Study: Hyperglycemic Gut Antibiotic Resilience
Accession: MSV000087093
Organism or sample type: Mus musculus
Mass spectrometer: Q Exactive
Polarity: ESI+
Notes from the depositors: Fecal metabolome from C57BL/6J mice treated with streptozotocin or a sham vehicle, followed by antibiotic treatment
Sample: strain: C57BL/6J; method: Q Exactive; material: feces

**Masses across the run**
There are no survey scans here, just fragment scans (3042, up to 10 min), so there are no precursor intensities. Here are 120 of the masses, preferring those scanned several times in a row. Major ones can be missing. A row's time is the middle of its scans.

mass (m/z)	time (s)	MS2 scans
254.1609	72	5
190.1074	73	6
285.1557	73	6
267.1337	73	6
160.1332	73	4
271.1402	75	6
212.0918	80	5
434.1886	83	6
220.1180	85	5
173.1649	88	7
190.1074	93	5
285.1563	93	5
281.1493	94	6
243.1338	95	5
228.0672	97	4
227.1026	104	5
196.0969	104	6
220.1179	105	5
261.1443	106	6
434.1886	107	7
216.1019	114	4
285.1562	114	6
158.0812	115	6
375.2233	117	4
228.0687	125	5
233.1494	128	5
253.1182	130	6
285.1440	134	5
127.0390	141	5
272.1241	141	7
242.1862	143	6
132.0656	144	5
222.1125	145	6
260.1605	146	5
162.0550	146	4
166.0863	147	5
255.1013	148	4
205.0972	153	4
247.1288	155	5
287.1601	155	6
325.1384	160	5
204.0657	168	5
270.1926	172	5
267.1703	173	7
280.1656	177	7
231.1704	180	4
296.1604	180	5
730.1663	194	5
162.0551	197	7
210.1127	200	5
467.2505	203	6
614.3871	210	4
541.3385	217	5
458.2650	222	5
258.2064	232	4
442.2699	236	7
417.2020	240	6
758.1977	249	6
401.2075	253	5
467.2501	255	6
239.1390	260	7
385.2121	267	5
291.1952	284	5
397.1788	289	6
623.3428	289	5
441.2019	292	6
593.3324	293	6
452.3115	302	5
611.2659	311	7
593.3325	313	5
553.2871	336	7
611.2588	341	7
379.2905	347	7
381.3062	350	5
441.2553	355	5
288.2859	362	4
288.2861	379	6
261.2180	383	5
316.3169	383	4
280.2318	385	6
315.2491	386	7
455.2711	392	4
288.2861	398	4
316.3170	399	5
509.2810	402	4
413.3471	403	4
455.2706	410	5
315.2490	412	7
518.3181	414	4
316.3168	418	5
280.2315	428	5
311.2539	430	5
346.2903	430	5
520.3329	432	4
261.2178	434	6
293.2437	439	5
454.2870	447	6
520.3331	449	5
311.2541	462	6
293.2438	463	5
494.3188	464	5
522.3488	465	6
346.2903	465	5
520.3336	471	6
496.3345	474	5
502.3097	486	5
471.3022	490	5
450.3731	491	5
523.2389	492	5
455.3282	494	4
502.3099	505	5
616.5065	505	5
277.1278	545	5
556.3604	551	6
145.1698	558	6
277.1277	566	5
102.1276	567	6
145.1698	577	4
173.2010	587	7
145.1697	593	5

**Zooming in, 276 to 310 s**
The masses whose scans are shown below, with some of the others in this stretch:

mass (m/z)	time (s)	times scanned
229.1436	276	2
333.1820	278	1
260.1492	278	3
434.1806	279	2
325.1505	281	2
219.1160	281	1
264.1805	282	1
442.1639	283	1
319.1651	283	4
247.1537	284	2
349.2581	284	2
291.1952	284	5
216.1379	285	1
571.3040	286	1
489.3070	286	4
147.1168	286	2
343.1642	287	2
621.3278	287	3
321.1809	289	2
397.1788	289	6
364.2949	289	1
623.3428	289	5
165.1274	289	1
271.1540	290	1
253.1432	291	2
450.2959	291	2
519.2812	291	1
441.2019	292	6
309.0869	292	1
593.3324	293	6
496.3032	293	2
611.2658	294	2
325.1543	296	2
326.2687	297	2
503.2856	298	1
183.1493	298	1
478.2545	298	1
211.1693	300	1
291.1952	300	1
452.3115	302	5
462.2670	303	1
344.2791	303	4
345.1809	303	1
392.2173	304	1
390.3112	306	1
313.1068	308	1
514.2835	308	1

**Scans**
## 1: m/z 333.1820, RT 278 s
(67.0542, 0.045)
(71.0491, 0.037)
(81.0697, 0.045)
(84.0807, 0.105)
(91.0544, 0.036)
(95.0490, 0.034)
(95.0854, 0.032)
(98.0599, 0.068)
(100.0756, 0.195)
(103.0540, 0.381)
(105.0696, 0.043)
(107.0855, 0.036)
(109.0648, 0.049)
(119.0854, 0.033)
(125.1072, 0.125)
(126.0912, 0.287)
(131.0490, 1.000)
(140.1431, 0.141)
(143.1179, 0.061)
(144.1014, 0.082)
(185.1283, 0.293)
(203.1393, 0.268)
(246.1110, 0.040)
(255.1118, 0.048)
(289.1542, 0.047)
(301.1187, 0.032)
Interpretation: Ion C18H25N2O4+, likely [M+H]+ of C18H24N2O4; structure open. Class: Cinnamic acids and derivatives.
Peak formulas, by exact mass: m/z 289.1542 C16H21N2O3+ (loss of C2H4O); m/z 255.1118 C15H15N2O2+; m/z 203.1393 C9H19N2O3+; m/z 185.1283 C9H17N2O2+; m/z 144.1014 C7H14NO2+; m/z 143.1179 C7H15N2O+; m/z 140.1431 C9H18N+; m/z 131.0490 C9H7O+; m/z 126.0912 C7H12NO+; m/z 125.1072 C7H13N2+; m/z 109.0648 C7H9O+; m/z 105.0696 C8H9+; m/z 103.0540 C8H7+; m/z 100.0756 C5H10NO+; m/z 98.0599 C5H8NO+; m/z 84.0807 C5H10N+; m/z 81.0697 C6H9+; m/z 67.0542 C5H7+

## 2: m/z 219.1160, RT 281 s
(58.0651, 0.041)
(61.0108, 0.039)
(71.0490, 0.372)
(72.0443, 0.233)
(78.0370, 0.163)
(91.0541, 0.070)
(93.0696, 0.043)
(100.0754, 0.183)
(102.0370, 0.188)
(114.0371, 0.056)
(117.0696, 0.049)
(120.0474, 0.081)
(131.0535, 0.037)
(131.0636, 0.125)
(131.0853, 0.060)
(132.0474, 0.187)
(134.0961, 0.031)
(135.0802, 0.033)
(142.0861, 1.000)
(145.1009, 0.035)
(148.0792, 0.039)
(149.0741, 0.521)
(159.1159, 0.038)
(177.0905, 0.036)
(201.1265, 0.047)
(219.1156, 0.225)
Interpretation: Ion formula C9H19N2O2S+; adduct and structure open. May be an in-source fragment.
Peak formulas, by exact mass: m/z 219.1156 C9H19N2O2S+ (precursor); m/z 149.0741 C5H13N2OS+ (loss of C4H6O); m/z 142.0861 C7H12NO2+ (loss of C2H7NS); m/z 132.0474 C5H10NOS+ (loss of C4H9NO); m/z 131.0636 C5H11N2S+ (loss of C4H8O2); m/z 120.0474 C4H10NOS+ (loss of C5H9NO); m/z 117.0696 C9H9+; m/z 114.0371 C5H8NS+; m/z 102.0370 C4H8NS+; m/z 100.0754 C5H10NO+; m/z 93.0696 C7H9+; m/z 91.0541 C7H7+; m/z 78.0370 C2H8NS+; m/z 72.0443 C3H6NO+; m/z 71.0490 C4H7O+; m/z 58.0651 C3H8N+

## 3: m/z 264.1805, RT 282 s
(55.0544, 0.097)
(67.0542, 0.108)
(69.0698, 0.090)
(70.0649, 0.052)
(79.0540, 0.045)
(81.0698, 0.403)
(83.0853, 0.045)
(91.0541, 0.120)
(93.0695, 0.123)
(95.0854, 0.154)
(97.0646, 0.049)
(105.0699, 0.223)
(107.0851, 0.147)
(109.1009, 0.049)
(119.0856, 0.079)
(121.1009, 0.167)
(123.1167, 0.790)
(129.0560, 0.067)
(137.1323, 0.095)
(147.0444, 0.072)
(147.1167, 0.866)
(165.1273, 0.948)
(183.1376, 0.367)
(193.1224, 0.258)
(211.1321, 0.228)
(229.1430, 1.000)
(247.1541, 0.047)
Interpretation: Ion formula C12H26NO5+; adduct and structure open.
Peak formulas, by exact mass: m/z 247.1541 C12H23O5+ (loss of NH3); m/z 229.1430 C12H21O4+ (loss of H2O + NH3); m/z 211.1321 C12H19O3+ (loss of 2 H2O + NH3); m/z 193.1224 C12H17O2+; m/z 183.1376 C11H19O2+; m/z 165.1273 C11H17O+; m/z 147.1167 C11H15+; m/z 137.1323 C10H17+; m/z 123.1167 C9H15+; m/z 121.1009 C9H13+; m/z 119.0856 C9H11+; m/z 109.1009 C8H13+; m/z 107.0851 C8H11+; m/z 105.0699 C8H9+; m/z 97.0646 C6H9O+; m/z 95.0854 C7H11+; m/z 93.0695 C7H9+; m/z 91.0541 C7H7+; m/z 83.0853 C6H11+; m/z 81.0698 C6H9+; m/z 79.0540 C6H7+; m/z 69.0698 C5H9+; m/z 67.0542 C5H7+; m/z 55.0544 C4H7+

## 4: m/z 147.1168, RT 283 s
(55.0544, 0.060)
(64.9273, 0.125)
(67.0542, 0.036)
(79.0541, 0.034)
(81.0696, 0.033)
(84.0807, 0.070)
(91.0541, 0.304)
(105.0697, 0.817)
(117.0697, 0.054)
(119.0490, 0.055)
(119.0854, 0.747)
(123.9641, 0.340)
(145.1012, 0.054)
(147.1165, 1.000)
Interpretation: Ion formula C11H15+; adduct and structure open. May be an in-source fragment.
Peak formulas, by exact mass: m/z 147.1165 C11H15+ (precursor); m/z 119.0854 C9H11+ (loss of C2H4); m/z 117.0697 C9H9+ (loss of C2H6); m/z 105.0697 C8H9+ (loss of C3H6); m/z 91.0541 C7H7+ (loss of C4H8); m/z 79.0541 C6H7+ (loss of C5H8); m/z 67.0542 C5H7+ (loss of C6H8); m/z 55.0544 C4H7+ (loss of C7H8)

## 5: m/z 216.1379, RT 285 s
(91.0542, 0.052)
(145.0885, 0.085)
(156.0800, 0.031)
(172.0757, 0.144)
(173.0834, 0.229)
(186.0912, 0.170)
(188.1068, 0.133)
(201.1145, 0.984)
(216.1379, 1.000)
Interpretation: Ion formula C14H18NO+; adduct and structure open.
Peak formulas, by exact mass: m/z 216.1379 C14H18NO+ (precursor); m/z 201.1145 C13H15NO+•; m/z 188.1068 C12H14NO+ (loss of C2H4); m/z 186.0912 C12H12NO+ (loss of C2H6); m/z 173.0834 C11H11NO+•; m/z 172.0757 C11H10NO+ (loss of C3H8); m/z 91.0542 C7H7+

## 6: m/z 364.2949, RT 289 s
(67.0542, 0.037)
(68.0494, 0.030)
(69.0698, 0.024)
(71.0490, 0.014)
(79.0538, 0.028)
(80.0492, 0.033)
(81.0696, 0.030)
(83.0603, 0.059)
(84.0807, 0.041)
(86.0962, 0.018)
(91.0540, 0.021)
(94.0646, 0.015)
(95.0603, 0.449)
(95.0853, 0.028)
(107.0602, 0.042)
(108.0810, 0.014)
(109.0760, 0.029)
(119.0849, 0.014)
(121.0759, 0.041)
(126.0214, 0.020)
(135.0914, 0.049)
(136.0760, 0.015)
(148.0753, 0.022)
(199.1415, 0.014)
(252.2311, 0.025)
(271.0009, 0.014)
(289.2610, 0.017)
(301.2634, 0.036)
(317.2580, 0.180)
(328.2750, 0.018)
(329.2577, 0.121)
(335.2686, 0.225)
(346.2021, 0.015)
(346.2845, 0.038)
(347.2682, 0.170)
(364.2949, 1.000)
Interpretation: Ion formula C21H38N3O2+; adduct and structure open.
Peak formulas, by exact mass: m/z 364.2949 C21H38N3O2+ (precursor); m/z 347.2682 C21H35N2O2+ (loss of NH3); m/z 346.2845 C21H36N3O+ (loss of H2O); m/z 335.2686 C20H35N2O2+ (loss of CH3N); m/z 329.2577 C21H33N2O+ (loss of H2O + NH3); m/z 328.2750 C21H34N3+ (loss of 2 H2O); m/z 317.2580 C20H33N2O+ (loss of CH5NO); m/z 301.2634 C20H33N2+ (loss of CH5NO2); m/z 252.2311 C16H30NO+; m/z 148.0753 C9H10NO+; m/z 135.0914 C8H11N2+; m/z 121.0759 C7H9N2+; m/z 109.0760 C6H9N2+; m/z 107.0602 C6H7N2+; m/z 95.0853 C7H11+; m/z 95.0603 C5H7N2+; m/z 91.0540 C7H7+; m/z 86.0962 C5H12N+; m/z 84.0807 C5H10N+; m/z 83.0603 C4H7N2+; m/z 81.0696 C6H9+; m/z 80.0492 C5H6N+; m/z 79.0538 C6H7+; m/z 69.0698 C5H9+; m/z 68.0494 C4H6N+; m/z 67.0542 C5H7+

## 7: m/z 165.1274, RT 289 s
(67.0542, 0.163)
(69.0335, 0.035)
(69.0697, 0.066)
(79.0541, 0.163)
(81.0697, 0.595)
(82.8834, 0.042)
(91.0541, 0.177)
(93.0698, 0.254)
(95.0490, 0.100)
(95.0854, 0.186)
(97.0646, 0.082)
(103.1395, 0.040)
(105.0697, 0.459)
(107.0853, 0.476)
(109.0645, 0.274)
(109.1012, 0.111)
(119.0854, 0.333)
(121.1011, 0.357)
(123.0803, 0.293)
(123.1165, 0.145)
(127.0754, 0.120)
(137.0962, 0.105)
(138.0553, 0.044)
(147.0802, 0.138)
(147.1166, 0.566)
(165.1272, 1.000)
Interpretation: Ion formula C11H17O+; adduct and structure open. Class: Organooxygen compounds.
Peak formulas, by exact mass: m/z 165.1272 C11H17O+ (precursor); m/z 147.1166 C11H15+ (loss of H2O); m/z 137.0962 C9H13O+ (loss of C2H4); m/z 123.1165 C9H15+ (loss of C2H2O); m/z 123.0803 C8H11O+ (loss of C3H6); m/z 121.1011 C9H13+ (loss of C2H4O); m/z 119.0854 C9H11+ (loss of C2H6O); m/z 109.1012 C8H13+ (loss of C3H4O); m/z 109.0645 C7H9O+ (loss of C4H8); m/z 107.0853 C8H11+ (loss of C3H6O); m/z 105.0697 C8H9+ (loss of C3H8O); m/z 97.0646 C6H9O+ (loss of C5H8); m/z 95.0854 C7H11+ (loss of C4H6O); m/z 95.0490 C6H7O+ (loss of C5H10); m/z 93.0698 C7H9+ (loss of C4H8O); m/z 91.0541 C7H7+ (loss of C4H10O); m/z 81.0697 C6H9+ (loss of C5H8O); m/z 79.0541 C6H7+ (loss of C5H10O); m/z 69.0697 C5H9+ (loss of C6H8O); m/z 69.0335 C4H5O+ (loss of C7H12); m/z 67.0542 C5H7+ (loss of C6H10O)

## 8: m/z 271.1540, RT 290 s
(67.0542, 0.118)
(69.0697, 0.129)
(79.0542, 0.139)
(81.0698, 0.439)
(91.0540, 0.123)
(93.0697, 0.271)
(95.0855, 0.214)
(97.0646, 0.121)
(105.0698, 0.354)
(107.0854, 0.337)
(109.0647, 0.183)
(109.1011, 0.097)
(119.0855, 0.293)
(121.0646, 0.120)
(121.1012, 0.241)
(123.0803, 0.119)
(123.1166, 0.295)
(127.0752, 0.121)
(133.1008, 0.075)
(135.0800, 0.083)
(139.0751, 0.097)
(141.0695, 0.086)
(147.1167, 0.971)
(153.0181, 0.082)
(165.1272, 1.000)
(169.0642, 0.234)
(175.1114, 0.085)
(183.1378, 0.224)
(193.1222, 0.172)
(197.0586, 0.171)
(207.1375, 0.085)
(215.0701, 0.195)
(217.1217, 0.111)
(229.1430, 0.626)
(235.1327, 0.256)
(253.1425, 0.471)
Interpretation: Ion C14H23O5+, likely [M+H]+ of C14H22O5; structure open.
Peak formulas, by exact mass: m/z 253.1425 C14H21O4+ (loss of H2O); m/z 235.1327 C14H19O3+ (loss of 2 H2O); m/z 229.1430 C12H21O4+ (loss of C2H2O); m/z 217.1217 C14H17O2+ (loss of 3 H2O); m/z 207.1375 C13H19O2+ (loss of CH2O2 + H2O); m/z 193.1222 C12H17O2+ (loss of C2H6O3); m/z 183.1378 C11H19O2+ (loss of C3H4O3); m/z 175.1114 C12H15O+; m/z 169.0642 C12H9O+; m/z 165.1272 C11H17O+; m/z 147.1167 C11H15+; m/z 141.0695 C11H9+; m/z 139.0751 C8H11O2+; m/z 135.0800 C9H11O+; m/z 133.1008 C10H13+; m/z 127.0752 C7H11O2+; m/z 123.1166 C9H15+; m/z 123.0803 C8H11O+; m/z 121.1012 C9H13+; m/z 121.0646 C8H9O+; m/z 119.0855 C9H11+; m/z 109.1011 C8H13+; m/z 109.0647 C7H9O+; m/z 107.0854 C8H11+; m/z 105.0698 C8H9+; m/z 97.0646 C6H9O+; m/z 95.0855 C7H11+; m/z 93.0697 C7H9+; m/z 91.0540 C7H7+; m/z 81.0698 C6H9+; m/z 79.0542 C6H7+; m/z 69.0697 C5H9+; m/z 67.0542 C5H7+

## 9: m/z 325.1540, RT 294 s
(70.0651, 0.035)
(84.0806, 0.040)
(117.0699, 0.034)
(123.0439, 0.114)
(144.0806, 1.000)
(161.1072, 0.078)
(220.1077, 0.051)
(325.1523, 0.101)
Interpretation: Ion C19H21N2O3+, likely [M+H]+ of C19H20N2O3; structure open. Class: Indoles and derivatives.
Chance of each structure for C19H20N2O3 [M+H]+: O=C(CCc1ccc(O)c(O)c1)NCCc1c[nH]c2ccccc12 (in silico), p=0.21; not listed, p=0.79
Peak formulas, by exact mass: m/z 325.1523 C19H21N2O3+ (precursor); m/z 161.1072 C10H13N2+; m/z 144.0806 C10H10N+; m/z 123.0439 C7H7O2+

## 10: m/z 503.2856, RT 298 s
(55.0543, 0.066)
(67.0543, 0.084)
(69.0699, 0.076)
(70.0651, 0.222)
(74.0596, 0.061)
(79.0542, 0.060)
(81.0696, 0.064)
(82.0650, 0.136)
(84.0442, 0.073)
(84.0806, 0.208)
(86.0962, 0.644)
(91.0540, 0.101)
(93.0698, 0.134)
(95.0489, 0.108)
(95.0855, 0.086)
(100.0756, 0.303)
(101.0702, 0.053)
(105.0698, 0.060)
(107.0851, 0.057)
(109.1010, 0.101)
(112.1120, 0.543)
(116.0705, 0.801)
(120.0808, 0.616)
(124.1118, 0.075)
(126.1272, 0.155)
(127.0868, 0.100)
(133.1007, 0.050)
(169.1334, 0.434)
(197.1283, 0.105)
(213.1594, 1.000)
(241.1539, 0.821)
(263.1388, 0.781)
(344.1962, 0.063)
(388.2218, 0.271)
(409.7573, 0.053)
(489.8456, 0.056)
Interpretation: Ion formula C26H39N4O6+; adduct and structure open.
Peak formulas, by exact mass: m/z 388.2218 C21H30N3O4+; m/z 344.1962 C19H26N3O3+; m/z 263.1388 C14H19N2O3+; m/z 241.1539 C12H21N2O3+; m/z 213.1594 C11H21N2O2+; m/z 197.1283 C10H17N2O2+; m/z 169.1334 C9H17N2O+; m/z 133.1007 C10H13+; m/z 127.0868 C6H11N2O+; m/z 126.1272 C8H16N+; m/z 124.1118 C8H14N+; m/z 120.0808 C8H10N+; m/z 116.0705 C5H10NO2+; m/z 112.1120 C7H14N+; m/z 109.1010 C8H13+; m/z 107.0851 C8H11+; m/z 105.0698 C8H9+; m/z 101.0702 C4H9N2O+; m/z 100.0756 C5H10NO+; m/z 95.0855 C7H11+; m/z 95.0489 C6H7O+; m/z 93.0698 C7H9+; m/z 91.0540 C7H7+; m/z 86.0962 C5H12N+; m/z 84.0806 C5H10N+; m/z 84.0442 C4H6NO+; m/z 82.0650 C5H8N+; m/z 81.0696 C6H9+; m/z 79.0542 C6H7+; m/z 74.0596 C3H8NO+; m/z 70.0651 C4H8N+; m/z 69.0699 C5H9+; m/z 67.0543 C5H7+; m/z 55.0543 C4H7+

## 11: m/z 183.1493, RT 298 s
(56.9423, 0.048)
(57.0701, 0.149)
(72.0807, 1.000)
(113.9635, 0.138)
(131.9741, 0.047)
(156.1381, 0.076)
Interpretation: Ion C10H19N2O+, likely [M+H]+ of C10H18N2O; structure open.
Peak formulas, by exact mass: m/z 156.1381 C9H18NO+ (loss of HCN); m/z 72.0807 C4H10N+; m/z 57.0701 C4H9+

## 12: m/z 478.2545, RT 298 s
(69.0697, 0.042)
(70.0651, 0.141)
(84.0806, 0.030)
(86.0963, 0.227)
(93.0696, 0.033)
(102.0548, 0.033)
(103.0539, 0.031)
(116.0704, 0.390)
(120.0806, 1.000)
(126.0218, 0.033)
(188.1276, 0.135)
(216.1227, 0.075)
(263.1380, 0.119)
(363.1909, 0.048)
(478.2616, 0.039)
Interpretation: Ion C24H36N3O7+, likely [M+H]+ of C24H35N3O7; structure open.
Peak formulas, by exact mass: m/z 363.1909 C19H27N2O5+; m/z 263.1380 C14H19N2O3+; m/z 216.1227 C10H18NO4+; m/z 188.1276 C9H18NO3+; m/z 120.0806 C8H10N+; m/z 116.0704 C5H10NO2+; m/z 86.0963 C5H12N+; m/z 70.0651 C4H8N+; m/z 69.0697 C5H9+

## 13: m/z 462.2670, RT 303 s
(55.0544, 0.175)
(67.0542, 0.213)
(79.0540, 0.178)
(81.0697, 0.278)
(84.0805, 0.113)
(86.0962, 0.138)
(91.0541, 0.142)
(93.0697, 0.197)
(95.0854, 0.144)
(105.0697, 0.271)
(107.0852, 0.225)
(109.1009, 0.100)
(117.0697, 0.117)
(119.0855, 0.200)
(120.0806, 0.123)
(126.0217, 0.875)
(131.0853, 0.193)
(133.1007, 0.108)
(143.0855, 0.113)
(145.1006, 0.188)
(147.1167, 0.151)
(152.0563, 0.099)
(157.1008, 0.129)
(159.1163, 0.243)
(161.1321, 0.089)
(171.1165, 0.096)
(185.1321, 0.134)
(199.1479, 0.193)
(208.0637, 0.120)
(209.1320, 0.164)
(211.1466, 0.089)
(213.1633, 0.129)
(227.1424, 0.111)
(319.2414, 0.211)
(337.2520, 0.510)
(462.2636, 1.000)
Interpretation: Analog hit: (((7a,12b)-7,12-dihydroxy-24-oxocholan-24-yl)amino)ethanesulfonic acid | CC(CCC(=O)NCCS(=O)(=O)O)C1CCC2C3C(O)CC4CCCCC4(C)C3CC(O)C12C | [M+H-2H2O]+ | delta -2.0157 | -H2. 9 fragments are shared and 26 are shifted. Ion formula C26H40NO4S+. Treat the relationship as a lead only.
Peak formulas, by exact mass: m/z 462.2636 C26H40NO4S+ (precursor); m/z 337.2520 C24H33O+; m/z 319.2414 C24H31+; m/z 227.1424 C16H19O+; m/z 213.1633 C16H21+; m/z 209.1320 C16H17+; m/z 208.0637 C7H14NO4S+; m/z 199.1479 C15H19+; m/z 185.1321 C14H17+; m/z 171.1165 C13H15+; m/z 161.1321 C12H17+; m/z 159.1163 C12H15+; m/z 157.1008 C12H13+; m/z 147.1167 C11H15+; m/z 145.1006 C11H13+; m/z 143.0855 C11H11+; m/z 133.1007 C10H13+; m/z 131.0853 C10H11+; m/z 126.0217 C2H8NO3S+; m/z 119.0855 C9H11+; m/z 117.0697 C9H9+; m/z 109.1009 C8H13+; m/z 107.0852 C8H11+; m/z 105.0697 C8H9+; m/z 95.0854 C7H11+; m/z 93.0697 C7H9+; m/z 91.0541 C7H7+; m/z 81.0697 C6H9+; m/z 79.0540 C6H7+; m/z 67.0542 C5H7+; m/z 55.0544 C4H7+

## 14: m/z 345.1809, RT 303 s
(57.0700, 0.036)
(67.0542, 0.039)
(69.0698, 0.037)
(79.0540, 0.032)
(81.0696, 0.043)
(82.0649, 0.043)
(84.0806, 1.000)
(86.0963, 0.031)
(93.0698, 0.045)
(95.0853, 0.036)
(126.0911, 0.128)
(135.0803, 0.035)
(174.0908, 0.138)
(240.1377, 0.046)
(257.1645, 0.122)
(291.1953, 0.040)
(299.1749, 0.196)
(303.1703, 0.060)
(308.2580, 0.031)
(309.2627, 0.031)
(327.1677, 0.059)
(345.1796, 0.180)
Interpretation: Tentative composition C19H25N2O4+.
Peak formulas, by exact mass: m/z 345.1796 C19H25N2O4+ (precursor); m/z 303.1703 C17H23N2O3+ (loss of C2H2O); m/z 299.1749 C18H23N2O2+ (loss of CH2O2); m/z 257.1645 C16H21N2O+ (loss of C3H4O3); m/z 240.1377 C16H18NO+; m/z 174.0908 C11H12NO+; m/z 126.0911 C7H12NO+; m/z 93.0698 C7H9+; m/z 84.0806 C5H10N+; m/z 82.0649 C5H8N+; m/z 81.0696 C6H9+

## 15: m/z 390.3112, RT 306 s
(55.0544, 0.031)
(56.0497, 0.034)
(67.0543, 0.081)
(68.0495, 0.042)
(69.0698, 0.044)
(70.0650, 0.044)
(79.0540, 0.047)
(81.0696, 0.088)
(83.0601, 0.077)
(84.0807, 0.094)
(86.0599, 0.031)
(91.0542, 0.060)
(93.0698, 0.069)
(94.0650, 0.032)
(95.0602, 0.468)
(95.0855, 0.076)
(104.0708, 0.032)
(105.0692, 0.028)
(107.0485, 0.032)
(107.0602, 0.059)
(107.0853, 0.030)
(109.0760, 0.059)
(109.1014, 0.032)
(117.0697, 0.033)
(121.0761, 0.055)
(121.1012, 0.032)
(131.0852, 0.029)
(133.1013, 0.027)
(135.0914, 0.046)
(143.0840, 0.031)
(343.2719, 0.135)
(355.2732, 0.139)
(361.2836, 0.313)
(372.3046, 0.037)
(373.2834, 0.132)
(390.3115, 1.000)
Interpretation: Ion formula C23H40N3O2+; adduct and structure open.
Peak formulas, by exact mass: m/z 390.3115 C23H40N3O2+ (precursor); m/z 373.2834 C23H37N2O2+ (loss of NH3); m/z 361.2836 C22H37N2O2+ (loss of CH3N); m/z 355.2732 C23H35N2O+ (loss of H2O + NH3); m/z 135.0914 C8H11N2+; m/z 133.1013 C10H13+; m/z 131.0852 C10H11+; m/z 121.1012 C9H13+; m/z 121.0761 C7H9N2+; m/z 117.0697 C9H9+; m/z 109.1014 C8H13+; m/z 109.0760 C6H9N2+; m/z 107.0853 C8H11+; m/z 107.0602 C6H7N2+; m/z 107.0485 C7H7O+; m/z 105.0692 C8H9+; m/z 104.0708 C4H10NO2+; m/z 95.0855 C7H11+; m/z 95.0602 C5H7N2+; m/z 94.0650 C6H8N+; m/z 93.0698 C7H9+; m/z 91.0542 C7H7+; m/z 86.0599 C4H8NO+; m/z 84.0807 C5H10N+; m/z 83.0601 C4H7N2+; m/z 81.0696 C6H9+; m/z 79.0540 C6H7+; m/z 70.0650 C4H8N+; m/z 69.0698 C5H9+; m/z 68.0495 C4H6N+; m/z 67.0543 C5H7+; m/z 56.0497 C3H6N+; m/z 55.0544 C4H7+

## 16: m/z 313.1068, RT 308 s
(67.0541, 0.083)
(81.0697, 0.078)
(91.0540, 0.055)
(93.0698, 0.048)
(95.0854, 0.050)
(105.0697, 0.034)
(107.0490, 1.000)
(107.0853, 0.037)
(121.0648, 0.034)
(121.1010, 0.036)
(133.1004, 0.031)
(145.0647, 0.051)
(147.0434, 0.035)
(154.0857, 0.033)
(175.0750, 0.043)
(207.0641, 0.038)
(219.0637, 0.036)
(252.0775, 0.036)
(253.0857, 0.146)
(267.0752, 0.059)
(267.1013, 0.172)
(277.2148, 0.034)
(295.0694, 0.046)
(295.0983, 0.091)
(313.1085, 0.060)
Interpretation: Ion formula C18H17O5+; adduct and structure open.
Peak formulas, by exact mass: m/z 313.1085 C18H17O5+ (precursor); m/z 267.1013 C17H15O3+ (loss of CH2O2); m/z 253.0857 C16H13O3+ (loss of C2H4O2); m/z 175.0750 C11H11O2+; m/z 145.0647 C10H9O+; m/z 107.0490 C7H7O+; m/z 95.0854 C7H11+; m/z 93.0698 C7H9+; m/z 91.0540 C7H7+; m/z 81.0697 C6H9+; m/z 67.0541 C5H7+

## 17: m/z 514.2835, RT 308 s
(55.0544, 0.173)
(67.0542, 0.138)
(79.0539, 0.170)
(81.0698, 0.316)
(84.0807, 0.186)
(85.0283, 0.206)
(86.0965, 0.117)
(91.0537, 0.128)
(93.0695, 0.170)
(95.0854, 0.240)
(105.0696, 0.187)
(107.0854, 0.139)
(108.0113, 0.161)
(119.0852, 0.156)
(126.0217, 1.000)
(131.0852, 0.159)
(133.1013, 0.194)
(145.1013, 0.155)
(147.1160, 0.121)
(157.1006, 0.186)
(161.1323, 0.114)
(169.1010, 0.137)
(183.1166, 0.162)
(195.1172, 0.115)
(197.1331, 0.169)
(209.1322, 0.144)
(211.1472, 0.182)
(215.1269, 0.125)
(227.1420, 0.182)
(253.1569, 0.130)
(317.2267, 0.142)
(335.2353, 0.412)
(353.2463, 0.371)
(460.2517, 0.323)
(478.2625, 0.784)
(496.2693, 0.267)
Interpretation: Ion C26H44NO7S+, likely [M+H]+ of C26H43NO7S; structure open. Class: Steroids and steroid derivatives.
Chance of each structure for C26H43NO7S [M+H]+: 7-oxo-taurodeoxycholate, CC(CCC(=O)NCCS(=O)(=O)O)C1CCC2C3C(=O)CC4CC(O)CCC4(C)C3CC(O)C12C, p=0.07; CC(CCC(=O)NCCS(=O)(=O)O)C1CCC2C3C(=O)C(O)C4CC(O)CCC4(C)C3CCC12C (in silico), p=0.06; not listed, p=0.87
Peak formulas, by exact mass: m/z 496.2693 C26H42NO6S+ (loss of H2O); m/z 478.2625 C26H40NO5S+ (loss of 2 H2O); m/z 460.2517 C26H38NO4S+ (loss of 3 H2O); m/z 353.2463 C24H33O2+; m/z 335.2353 C24H31O+; m/z 317.2267 C24H29+; m/z 253.1569 C18H21O+; m/z 227.1420 C16H19O+; m/z 215.1269 C11H19O4+; m/z 211.1472 C16H19+; m/z 209.1322 C16H17+; m/z 197.1331 C15H17+; m/z 195.1172 C15H15+; m/z 183.1166 C14H15+; m/z 169.1010 C13H13+; m/z 161.1323 C12H17+; m/z 157.1006 C12H13+; m/z 147.1160 C11H15+; m/z 145.1013 C11H13+; m/z 133.1013 C10H13+; m/z 131.0852 C10H11+; m/z 126.0217 C2H8NO3S+; m/z 119.0852 C9H11+; m/z 108.0113 C2H6NO2S+; m/z 107.0854 C8H11+; m/z 105.0696 C8H9+; m/z 95.0854 C7H11+; m/z 93.0695 C7H9+; m/z 91.0537 C7H7+; m/z 86.0965 C5H12N+; m/z 85.0283 C4H5O2+; m/z 84.0807 C5H10N+; m/z 81.0698 C6H9+; m/z 79.0539 C6H7+; m/z 67.0542 C5H7+; m/z 55.0544 C4H7+

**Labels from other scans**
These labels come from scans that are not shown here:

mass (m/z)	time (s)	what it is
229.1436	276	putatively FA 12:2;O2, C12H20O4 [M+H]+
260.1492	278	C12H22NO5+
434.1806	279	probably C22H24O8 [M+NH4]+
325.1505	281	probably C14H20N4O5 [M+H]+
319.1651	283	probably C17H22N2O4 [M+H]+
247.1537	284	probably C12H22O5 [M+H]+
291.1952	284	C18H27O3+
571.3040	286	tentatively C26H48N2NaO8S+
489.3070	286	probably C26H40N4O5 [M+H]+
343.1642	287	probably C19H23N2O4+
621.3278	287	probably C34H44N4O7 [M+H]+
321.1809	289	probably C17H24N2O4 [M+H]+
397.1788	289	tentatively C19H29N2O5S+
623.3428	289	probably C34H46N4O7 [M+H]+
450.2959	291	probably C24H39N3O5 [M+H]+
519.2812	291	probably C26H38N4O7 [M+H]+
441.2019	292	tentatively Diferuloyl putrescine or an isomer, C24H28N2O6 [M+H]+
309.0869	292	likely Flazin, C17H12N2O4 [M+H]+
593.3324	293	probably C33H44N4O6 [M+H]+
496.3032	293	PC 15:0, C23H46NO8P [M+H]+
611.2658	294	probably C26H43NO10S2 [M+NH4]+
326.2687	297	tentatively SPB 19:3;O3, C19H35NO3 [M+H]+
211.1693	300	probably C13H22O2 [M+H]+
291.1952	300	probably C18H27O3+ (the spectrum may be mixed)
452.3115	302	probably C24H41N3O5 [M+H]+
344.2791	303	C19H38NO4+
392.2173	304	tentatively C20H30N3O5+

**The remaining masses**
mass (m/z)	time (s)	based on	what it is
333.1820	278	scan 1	probably C18H24N2O4 [M+H]+
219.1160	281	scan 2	C9H19N2O2S+
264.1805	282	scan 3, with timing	probably [M+NH4]+ of the molecule that gives 247.1537 (C12H22O5)
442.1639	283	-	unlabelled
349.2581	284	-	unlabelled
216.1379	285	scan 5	C14H18NO+
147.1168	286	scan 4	C11H15+
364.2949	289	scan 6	C21H38N3O2+
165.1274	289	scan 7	C11H17O+
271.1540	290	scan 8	probably C14H22O5 [M+H]+
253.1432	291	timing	probably [M+H-H2O]+ of the molecule that gives 271.1540 (C14H22O5)
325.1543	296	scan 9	probably C19H20N2O3 [M+H]+
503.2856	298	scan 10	C26H39N4O6+
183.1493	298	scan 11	probably C10H18N2O [M+H]+
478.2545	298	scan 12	probably C24H35N3O7 [M+H]+
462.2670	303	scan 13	C26H40NO4S+
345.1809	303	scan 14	tentatively C19H25N2O4+
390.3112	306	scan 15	C23H40N3O2+
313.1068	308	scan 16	C18H17O5+
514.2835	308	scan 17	probably C26H43NO7S [M+H]+

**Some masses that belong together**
- At 284 s, 2 masses probably come from one molecule, C12H22O5: 247.1537 [M+H]+ and 264.1805 [M+NH4]+.
- At 290 s, 2 masses probably come from one molecule, C14H22O5: 271.1540 [M+H]+ and 253.1432 [M+H-H2O]+.